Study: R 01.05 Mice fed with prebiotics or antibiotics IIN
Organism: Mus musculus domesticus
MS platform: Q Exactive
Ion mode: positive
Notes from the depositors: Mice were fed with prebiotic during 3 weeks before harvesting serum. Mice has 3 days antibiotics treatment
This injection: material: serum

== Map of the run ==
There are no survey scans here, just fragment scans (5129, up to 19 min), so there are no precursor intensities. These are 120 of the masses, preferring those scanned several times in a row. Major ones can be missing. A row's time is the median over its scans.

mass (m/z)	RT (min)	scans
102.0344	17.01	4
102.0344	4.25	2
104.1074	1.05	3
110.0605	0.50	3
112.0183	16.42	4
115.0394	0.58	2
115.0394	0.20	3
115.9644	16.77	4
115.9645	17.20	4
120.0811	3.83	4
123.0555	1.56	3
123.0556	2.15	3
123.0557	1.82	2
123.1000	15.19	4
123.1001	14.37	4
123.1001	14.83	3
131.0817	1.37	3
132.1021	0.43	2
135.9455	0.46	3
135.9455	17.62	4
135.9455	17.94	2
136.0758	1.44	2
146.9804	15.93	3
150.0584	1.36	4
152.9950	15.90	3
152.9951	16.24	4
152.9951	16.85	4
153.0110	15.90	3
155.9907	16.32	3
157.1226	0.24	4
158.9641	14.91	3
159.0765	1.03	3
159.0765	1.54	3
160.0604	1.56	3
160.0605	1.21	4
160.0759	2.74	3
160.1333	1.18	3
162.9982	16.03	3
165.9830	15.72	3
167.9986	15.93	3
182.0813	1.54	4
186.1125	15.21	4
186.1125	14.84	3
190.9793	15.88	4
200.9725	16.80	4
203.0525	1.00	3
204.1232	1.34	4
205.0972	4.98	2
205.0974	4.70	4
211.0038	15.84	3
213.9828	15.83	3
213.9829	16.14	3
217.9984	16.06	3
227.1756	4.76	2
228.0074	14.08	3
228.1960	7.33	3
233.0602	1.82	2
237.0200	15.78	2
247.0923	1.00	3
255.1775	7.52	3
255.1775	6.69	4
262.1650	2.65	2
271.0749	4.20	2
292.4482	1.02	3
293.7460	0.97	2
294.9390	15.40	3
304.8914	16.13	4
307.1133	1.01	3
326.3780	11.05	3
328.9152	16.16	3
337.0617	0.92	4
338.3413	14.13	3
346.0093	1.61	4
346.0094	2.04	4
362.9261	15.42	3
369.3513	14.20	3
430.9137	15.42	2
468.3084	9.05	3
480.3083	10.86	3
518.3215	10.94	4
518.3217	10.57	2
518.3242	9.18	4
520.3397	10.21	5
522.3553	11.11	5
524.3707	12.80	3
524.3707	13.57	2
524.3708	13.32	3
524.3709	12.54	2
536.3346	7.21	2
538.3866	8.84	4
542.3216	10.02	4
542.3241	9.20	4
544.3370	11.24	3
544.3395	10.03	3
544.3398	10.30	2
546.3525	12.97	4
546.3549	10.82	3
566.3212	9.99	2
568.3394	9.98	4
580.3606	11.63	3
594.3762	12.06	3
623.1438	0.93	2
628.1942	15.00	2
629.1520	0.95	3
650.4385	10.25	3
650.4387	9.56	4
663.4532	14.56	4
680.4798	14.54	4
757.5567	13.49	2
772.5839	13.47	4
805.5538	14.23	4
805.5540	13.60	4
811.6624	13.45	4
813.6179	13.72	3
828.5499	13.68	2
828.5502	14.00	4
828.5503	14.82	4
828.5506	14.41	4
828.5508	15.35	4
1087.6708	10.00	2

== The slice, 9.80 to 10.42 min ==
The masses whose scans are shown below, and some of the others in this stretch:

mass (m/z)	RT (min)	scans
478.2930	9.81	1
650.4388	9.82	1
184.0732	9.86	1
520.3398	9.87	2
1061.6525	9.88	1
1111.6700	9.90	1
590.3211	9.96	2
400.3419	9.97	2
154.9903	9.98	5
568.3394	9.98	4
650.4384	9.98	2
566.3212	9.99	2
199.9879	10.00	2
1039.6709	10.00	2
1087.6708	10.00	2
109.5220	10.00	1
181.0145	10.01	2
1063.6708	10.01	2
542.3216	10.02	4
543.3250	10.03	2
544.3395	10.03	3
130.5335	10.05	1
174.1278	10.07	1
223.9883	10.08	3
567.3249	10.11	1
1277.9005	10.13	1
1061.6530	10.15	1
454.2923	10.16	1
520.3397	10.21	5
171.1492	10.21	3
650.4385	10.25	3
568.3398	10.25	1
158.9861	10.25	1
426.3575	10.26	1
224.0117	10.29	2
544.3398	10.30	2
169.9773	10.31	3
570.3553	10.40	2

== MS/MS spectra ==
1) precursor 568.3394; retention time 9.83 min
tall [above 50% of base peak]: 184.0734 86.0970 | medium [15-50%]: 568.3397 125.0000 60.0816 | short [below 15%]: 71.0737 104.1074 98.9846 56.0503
Lipid: LPC 22:6 (C30H50NO7P, [M+H]+).
Assigned peaks:
- 568.3397 C30H51NO7P+ precursor
- 184.0734 C5H15NO4P+
- 125.0000 C2H6O4P+
- 104.1074 C5H14NO+
- 98.9846 H4O4P+
- 86.0970 C5H12N+
- 60.0816 C3H10N+

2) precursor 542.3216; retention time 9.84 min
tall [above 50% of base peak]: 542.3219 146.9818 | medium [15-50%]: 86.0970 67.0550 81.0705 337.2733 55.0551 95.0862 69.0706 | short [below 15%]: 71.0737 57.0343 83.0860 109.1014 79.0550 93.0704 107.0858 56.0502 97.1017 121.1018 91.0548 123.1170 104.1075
Likely the lipid LPC 18:2 (C26H50NO7P, [M+Na]+). Estimated probability 0.84.
Assigned peaks:
- 542.3219 C26H50NNaO7P+ precursor
- 337.2733 C19H38NaO3+
- 146.9818 C2H5NaO4P+
- 123.1170 C9H15+
- 121.1018 C9H13+
- 109.1014 C8H13+
- 107.0858 C8H11+
- 104.1075 C5H14NO+
- 97.1017 C7H13+
- 95.0862 C7H11+
- 93.0704 C7H9+
- 91.0548 C7H7+
- 86.0970 C5H12N+
- 83.0860 C6H11+
- 81.0705 C6H9+
- 79.0550 C6H7+
- 69.0706 C5H9+
- 67.0550 C5H7+
- 57.0343 C3H5O+
- 56.0502 C3H6N+
- 55.0551 C4H7+

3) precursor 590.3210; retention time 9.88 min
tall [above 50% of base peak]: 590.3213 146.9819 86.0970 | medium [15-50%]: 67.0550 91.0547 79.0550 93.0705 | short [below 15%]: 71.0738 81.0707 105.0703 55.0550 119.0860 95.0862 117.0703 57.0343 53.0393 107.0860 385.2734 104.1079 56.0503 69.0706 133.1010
Comes out with scan 1, and together they fit one molecule, C30H50NO7P, as [M+H]+ there and [M+Na]+ here. A weak lead: LPC 22:6, C30H50NO7P, [M+Na]+. Estimated probability 0.56.
Assigned peaks:
- 590.3213 C30H50NNaO7P+ precursor
- 146.9819 C2H5NaO4P+
- 133.1010 C10H13+
- 119.0860 C9H11+
- 117.0703 C9H9+
- 107.0860 C8H11+
- 105.0703 C8H9+
- 104.1079 C5H14NO+
- 95.0862 C7H11+
- 93.0705 C7H9+
- 91.0547 C7H7+
- 86.0970 C5H12N+
- 81.0707 C6H9+
- 79.0550 C6H7+
- 69.0706 C5H9+
- 67.0550 C5H7+
- 57.0343 C3H5O+
- 56.0503 C3H6N+
- 55.0550 C4H7+
- 53.0393 C4H5+

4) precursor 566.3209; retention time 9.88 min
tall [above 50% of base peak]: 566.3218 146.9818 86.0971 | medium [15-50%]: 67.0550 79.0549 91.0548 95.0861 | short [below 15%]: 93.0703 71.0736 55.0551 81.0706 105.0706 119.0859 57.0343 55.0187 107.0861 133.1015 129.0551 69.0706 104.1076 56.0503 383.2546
A weak lead: LPC 20:4, C28H50NO7P, [M+Na]+. Estimated probability 0.69.
Assigned peaks:
- 566.3218 C28H50NNaO7P+ precursor
- 146.9818 C2H5NaO4P+
- 133.1015 C10H13+
- 129.0551 C6H9O3+
- 119.0859 C9H11+
- 107.0861 C8H11+
- 105.0706 C8H9+
- 104.1076 C5H14NO+
- 95.0861 C7H11+
- 93.0703 C7H9+
- 91.0548 C7H7+
- 86.0971 C5H12N+
- 81.0706 C6H9+
- 79.0549 C6H7+
- 69.0706 C5H9+
- 67.0550 C5H7+
- 57.0343 C3H5O+
- 56.0503 C3H6N+
- 55.0551 C4H7+
- 55.0187 C3H3O+

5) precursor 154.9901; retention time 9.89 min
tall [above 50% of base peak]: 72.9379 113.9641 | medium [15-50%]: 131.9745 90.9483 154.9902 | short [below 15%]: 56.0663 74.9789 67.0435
Likely inorganic or metal-containing ion. Estimated probability 0.80.

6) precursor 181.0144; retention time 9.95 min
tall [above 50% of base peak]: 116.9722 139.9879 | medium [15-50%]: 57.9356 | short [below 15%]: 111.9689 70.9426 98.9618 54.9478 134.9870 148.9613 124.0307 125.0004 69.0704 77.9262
Likely inorganic or metal-containing ion. Estimated probability 0.80.

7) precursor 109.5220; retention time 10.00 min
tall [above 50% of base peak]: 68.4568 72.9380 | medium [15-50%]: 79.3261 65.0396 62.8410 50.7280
Likely inorganic or metal-containing ion. This scan alone may not settle the call. Estimated probability 0.78.

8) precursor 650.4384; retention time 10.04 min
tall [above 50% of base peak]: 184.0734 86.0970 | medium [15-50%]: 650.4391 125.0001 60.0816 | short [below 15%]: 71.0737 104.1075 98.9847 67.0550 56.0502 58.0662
Likely the lipid PC 25:1;O (C33H65NO9P, [M]+). Estimated probability 0.70.
Assigned peaks:
- 650.4391 C33H65NO9P+ precursor
- 184.0734 C5H15NO4P+
- 125.0001 C2H6O4P+
- 104.1075 C5H14NO+
- 86.0970 C5H12N+
- 60.0816 C3H10N+

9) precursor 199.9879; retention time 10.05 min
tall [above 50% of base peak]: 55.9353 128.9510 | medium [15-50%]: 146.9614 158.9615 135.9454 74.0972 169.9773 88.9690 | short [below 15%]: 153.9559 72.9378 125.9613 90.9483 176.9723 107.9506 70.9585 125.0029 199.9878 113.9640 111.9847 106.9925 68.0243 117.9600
Likely inorganic or metal-containing ion. Estimated probability 0.80.

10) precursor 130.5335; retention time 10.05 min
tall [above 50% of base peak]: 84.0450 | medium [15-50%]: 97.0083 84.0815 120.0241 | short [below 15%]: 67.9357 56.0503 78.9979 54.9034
No annotation.

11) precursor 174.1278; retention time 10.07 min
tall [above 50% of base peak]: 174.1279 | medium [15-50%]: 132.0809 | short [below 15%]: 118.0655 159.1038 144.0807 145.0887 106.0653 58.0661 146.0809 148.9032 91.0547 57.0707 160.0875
[M+H]+ of C12H15N, probably 2,2,4-Trimethyl-1,2-dihydroquinoline, CC1=CC(C)(C)Nc2ccccc21. Estimated probability 0.81.
Assigned peaks:
- 174.1279 C12H16N+ precursor
- 145.0887 C10H11N+•
- 144.0807 C10H10N+
- 132.0809 C9H10N+
- 118.0655 C8H8N+
- 106.0653 C7H8N+
- 91.0547 C7H7+
- 58.0661 C3H8N+
- 57.0707 C4H9+
Possible structures for C12H15N [M+H]+ (probability):
- 2,2,4-Trimethyl-1,2-dihydroquinoline, CC1=CC(C)(C)Nc2ccccc21 (0.81)
- other (0.19)

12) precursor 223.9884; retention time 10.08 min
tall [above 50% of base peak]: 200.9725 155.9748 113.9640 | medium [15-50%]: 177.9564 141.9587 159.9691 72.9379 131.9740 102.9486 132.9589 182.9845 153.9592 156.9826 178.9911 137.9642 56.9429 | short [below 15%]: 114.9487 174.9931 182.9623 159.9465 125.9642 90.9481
Likely inorganic or metal-containing ion. Estimated probability 0.80.

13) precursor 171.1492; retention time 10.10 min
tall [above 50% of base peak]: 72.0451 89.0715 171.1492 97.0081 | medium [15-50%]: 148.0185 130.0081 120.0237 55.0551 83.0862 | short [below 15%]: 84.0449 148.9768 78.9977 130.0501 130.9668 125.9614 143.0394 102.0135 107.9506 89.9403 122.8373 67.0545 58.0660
Likely formula C9H18N2O ([M+H]+, ion C9H19N2O+). Estimated probability 0.79.
Assigned peaks:
- 171.1492 C9H19N2O+ precursor
- 89.0715 C3H9N2O+
- 84.0449 C4H6NO+
- 83.0862 C6H11+
- 72.0451 C3H6NO+
- 55.0551 C4H7+
Possible structures for C9H18N2O [M+H]+ (probability):
- 3-Cyclohexyl-1,1-dimethylurea, CN(C)C(=O)NC1CCCCC1 (0.43)
- other (0.57)

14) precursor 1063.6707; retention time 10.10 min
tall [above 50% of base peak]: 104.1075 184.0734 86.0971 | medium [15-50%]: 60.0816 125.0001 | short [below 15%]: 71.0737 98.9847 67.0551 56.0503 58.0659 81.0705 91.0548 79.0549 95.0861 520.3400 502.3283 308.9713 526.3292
Low-mass fragments fit 104.1075 C5H14NO+, 86.0971 C5H12N+, 60.0816 C3H10N+.

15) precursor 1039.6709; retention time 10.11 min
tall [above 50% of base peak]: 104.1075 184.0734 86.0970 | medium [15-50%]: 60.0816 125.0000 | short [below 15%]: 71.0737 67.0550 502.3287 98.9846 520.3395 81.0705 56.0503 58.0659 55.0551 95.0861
This mass peaks at the same time as that of scan 2, and the two masses fit one molecule, C26H50NO7P, as [M+Na]+ there and [2M+H]+ here. So this ion is probably C52H101N2O14P2+.
Assigned peaks:
- 184.0734 C5H15NO4P+
- 125.0000 C2H6O4P+
- 104.1075 C5H14NO+
- 86.0970 C5H12N+
- 60.0816 C3H10N+

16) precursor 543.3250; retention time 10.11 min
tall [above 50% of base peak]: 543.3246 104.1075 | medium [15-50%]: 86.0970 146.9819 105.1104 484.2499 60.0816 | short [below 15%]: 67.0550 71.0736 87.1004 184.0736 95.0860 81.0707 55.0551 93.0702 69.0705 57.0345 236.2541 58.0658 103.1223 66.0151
Likely the lipid LPC 18:2 (C26H50NO7P, [M+Na]+). The selected precursor is its M+1 isotope peak. Estimated probability 0.75.

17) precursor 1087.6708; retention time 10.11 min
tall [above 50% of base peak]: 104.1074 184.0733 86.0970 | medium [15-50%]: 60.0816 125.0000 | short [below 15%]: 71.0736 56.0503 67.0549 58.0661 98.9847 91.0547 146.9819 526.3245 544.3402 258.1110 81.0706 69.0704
This mass peaks at the same time as that of scan 4, and the two masses fit one molecule, C28H50NO7P, as [M+Na]+ there and [2M+H]+ here. Likely the lipid LPC 20:4 (C28H50NO7P, [2M+H]+). This ion alone may not settle the call. Estimated probability 0.73.
Assigned peaks:
- 184.0733 C5H15NO4P+
- 125.0000 C2H6O4P+
- 104.1074 C5H14NO+
- 86.0970 C5H12N+
- 60.0816 C3H10N+

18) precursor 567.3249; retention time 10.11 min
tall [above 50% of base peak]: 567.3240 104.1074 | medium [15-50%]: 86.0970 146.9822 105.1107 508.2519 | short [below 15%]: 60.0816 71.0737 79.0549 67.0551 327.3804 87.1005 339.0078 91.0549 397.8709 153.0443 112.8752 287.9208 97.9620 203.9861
A weak lead: LPC 20:4, C28H50NO7P, [M+Na]+. The selected precursor is its M+1 isotope peak. Estimated probability 0.58.

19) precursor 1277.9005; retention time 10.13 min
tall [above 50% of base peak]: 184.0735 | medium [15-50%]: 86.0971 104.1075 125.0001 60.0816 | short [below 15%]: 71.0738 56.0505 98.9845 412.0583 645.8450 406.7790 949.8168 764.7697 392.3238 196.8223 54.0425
Low-mass fragments fit 104.1075 C5H14NO+, 86.0971 C5H12N+, 60.0816 C3H10N+.

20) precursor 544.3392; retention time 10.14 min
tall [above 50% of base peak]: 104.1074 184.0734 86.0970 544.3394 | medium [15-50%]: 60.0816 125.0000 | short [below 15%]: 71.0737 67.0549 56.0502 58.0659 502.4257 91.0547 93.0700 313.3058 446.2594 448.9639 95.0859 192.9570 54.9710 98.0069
Comes out with scan 17, and the two masses fit one molecule, C28H50NO7P, as [2M+H]+ there and [M+H]+ here. [M+H]+ of LPC 20:4, C28H50NO7P (rule-based lipid annotation).
Assigned peaks:
- 544.3394 C28H51NO7P+ precursor
- 184.0734 C5H15NO4P+
- 125.0000 C2H6O4P+
- 104.1074 C5H14NO+
- 86.0970 C5H12N+
- 67.0549 C5H7+
- 60.0816 C3H10N+
- 56.0502 C3H6N+

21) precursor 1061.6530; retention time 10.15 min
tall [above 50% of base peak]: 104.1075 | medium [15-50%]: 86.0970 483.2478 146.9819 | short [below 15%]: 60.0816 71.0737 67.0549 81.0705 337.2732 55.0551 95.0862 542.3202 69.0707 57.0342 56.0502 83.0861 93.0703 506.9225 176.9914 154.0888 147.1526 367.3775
Ion formula probably C52H100N2NaO14P2+. Estimated probability 0.62.
Assigned peaks:
- 146.9819 C2H5NaO4P+
- 104.1075 C5H14NO+
- 86.0970 C5H12N+
- 81.0705 C6H9+
- 67.0549 C5H7+
- 60.0816 C3H10N+

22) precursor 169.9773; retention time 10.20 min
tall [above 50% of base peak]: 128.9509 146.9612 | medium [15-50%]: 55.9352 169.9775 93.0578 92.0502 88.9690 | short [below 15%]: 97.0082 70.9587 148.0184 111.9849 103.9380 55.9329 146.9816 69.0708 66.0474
Likely inorganic or metal-containing ion. Estimated probability 0.80.

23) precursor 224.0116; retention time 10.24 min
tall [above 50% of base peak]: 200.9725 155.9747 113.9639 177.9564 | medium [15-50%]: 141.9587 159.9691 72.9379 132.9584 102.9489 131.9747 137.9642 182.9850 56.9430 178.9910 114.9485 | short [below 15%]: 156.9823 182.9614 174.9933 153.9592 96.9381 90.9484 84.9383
Likely inorganic or metal-containing ion. Estimated probability 0.80.

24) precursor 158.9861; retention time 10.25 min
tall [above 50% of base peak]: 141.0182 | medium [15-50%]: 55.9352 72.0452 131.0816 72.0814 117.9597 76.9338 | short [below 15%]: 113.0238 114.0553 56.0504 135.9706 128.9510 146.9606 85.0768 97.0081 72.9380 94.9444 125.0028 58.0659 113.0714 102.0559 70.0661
Unknown.

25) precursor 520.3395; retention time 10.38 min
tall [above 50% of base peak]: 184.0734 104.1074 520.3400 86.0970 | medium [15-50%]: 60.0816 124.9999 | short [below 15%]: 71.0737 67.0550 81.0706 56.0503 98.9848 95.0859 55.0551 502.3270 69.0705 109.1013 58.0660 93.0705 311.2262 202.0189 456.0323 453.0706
lysophosphatidylcholine; LPC 18:2; C26H50NO7P; [M+H]+. Double-bond position and branching are not determined.
Assigned peaks:
- 520.3400 C26H51NO7P+ precursor
- 184.0734 C5H15NO4P+
- 124.9999 C2H6O4P+
- 104.1074 C5H14NO+
- 86.0970 C5H12N+
- 81.0706 C6H9+
- 67.0550 C5H7+
- 60.0816 C3H10N+
- 56.0503 C3H6N+

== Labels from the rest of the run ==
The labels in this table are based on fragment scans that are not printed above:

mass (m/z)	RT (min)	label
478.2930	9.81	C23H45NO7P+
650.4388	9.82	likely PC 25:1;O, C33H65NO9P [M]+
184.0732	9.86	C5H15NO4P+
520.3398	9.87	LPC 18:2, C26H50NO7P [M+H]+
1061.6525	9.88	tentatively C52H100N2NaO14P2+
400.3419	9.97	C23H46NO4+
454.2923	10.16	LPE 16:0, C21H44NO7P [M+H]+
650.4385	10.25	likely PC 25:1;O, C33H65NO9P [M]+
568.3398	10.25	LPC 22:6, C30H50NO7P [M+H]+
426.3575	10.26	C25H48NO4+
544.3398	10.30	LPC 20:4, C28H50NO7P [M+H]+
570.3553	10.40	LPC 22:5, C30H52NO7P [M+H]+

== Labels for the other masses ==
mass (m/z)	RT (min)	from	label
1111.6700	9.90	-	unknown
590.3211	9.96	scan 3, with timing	probably [M+Na]+ of the molecule that gives 568.3394 (LPC 22:6)
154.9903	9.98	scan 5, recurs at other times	probably an inorganic or metal-containing ion (perhaps background, or a peak's tail)
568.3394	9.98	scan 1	LPC 22:6, C30H50NO7P [M+H]+
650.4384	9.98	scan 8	likely PC 25:1;O, C33H65NO9P [M]+
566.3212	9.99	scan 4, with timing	probably [M+Na]+ of the molecule that gives 544.3395 (LPC 20:4)
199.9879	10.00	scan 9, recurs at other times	probably an inorganic or metal-containing ion (perhaps background, or a peak's tail)
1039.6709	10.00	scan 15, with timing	probably [2M+H]+ of the molecule that gives 542.3216 (likely LPC 18:2)
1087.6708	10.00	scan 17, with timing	probably [2M+H]+ of the molecule that gives 544.3395 (LPC 20:4)
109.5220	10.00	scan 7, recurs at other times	probably an inorganic or metal-containing ion (perhaps background, or a peak's tail)
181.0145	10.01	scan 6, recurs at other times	probably an inorganic or metal-containing ion (perhaps background, or a peak's tail)
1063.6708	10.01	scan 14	unknown
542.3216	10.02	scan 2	likely LPC 18:2, C26H50NO7P [M+Na]+
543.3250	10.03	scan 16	perhaps an isotope peak of C26H50NNaO7P+
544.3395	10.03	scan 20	LPC 20:4, C28H50NO7P [M+H]+
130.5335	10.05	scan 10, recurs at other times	unknown (perhaps background, or a peak's tail)
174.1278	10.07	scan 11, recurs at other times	likely 2,2,4-Trimethyl-1,2-dihydroquinoline, C12H15N [M+H]+, usually a lab contaminant (perhaps background, or a peak's tail)
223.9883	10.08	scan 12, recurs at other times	probably an inorganic or metal-containing ion (perhaps background, or a peak's tail)
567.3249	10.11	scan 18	perhaps an isotope peak of C28H50NNaO7P+
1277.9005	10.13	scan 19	unknown
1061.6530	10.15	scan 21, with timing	probably [2M+Na]+ of the molecule that gives 520.3397 (LPC 18:2)
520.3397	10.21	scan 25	LPC 18:2, C26H50NO7P [M+H]+
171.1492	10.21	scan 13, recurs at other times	probably C9H18N2O [M+H]+ (perhaps background, or a peak's tail)
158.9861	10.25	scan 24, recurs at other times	unknown (perhaps background, or a peak's tail)
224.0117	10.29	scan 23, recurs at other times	probably an inorganic or metal-containing ion (perhaps background, or a peak's tail)
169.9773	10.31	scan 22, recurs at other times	probably an inorganic or metal-containing ion (perhaps background, or a peak's tail)

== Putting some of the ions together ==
- At 9.98 min, 2 masses probably come from one molecule, LPC 22:6 (C30H50NO7P): 568.3394 [M+H]+ and 590.3211 [M+Na]+.
- At 10.02 min, 2 masses probably come from one molecule, likely LPC 18:2 (C26H50NO7P): 542.3216 [M+Na]+ and 1039.6709 [2M+H]+.
- At 10.03 min, 3 masses probably come from one molecule, LPC 20:4 (C28H50NO7P): 544.3395 [M+H]+, 566.3212 [M+Na]+ and 1087.6708 [2M+H]+.
- At 10.21 min, 2 masses probably come from one molecule, LPC 18:2 (C26H50NO7P): 520.3397 [M+H]+ and 1061.6530 [2M+Na]+.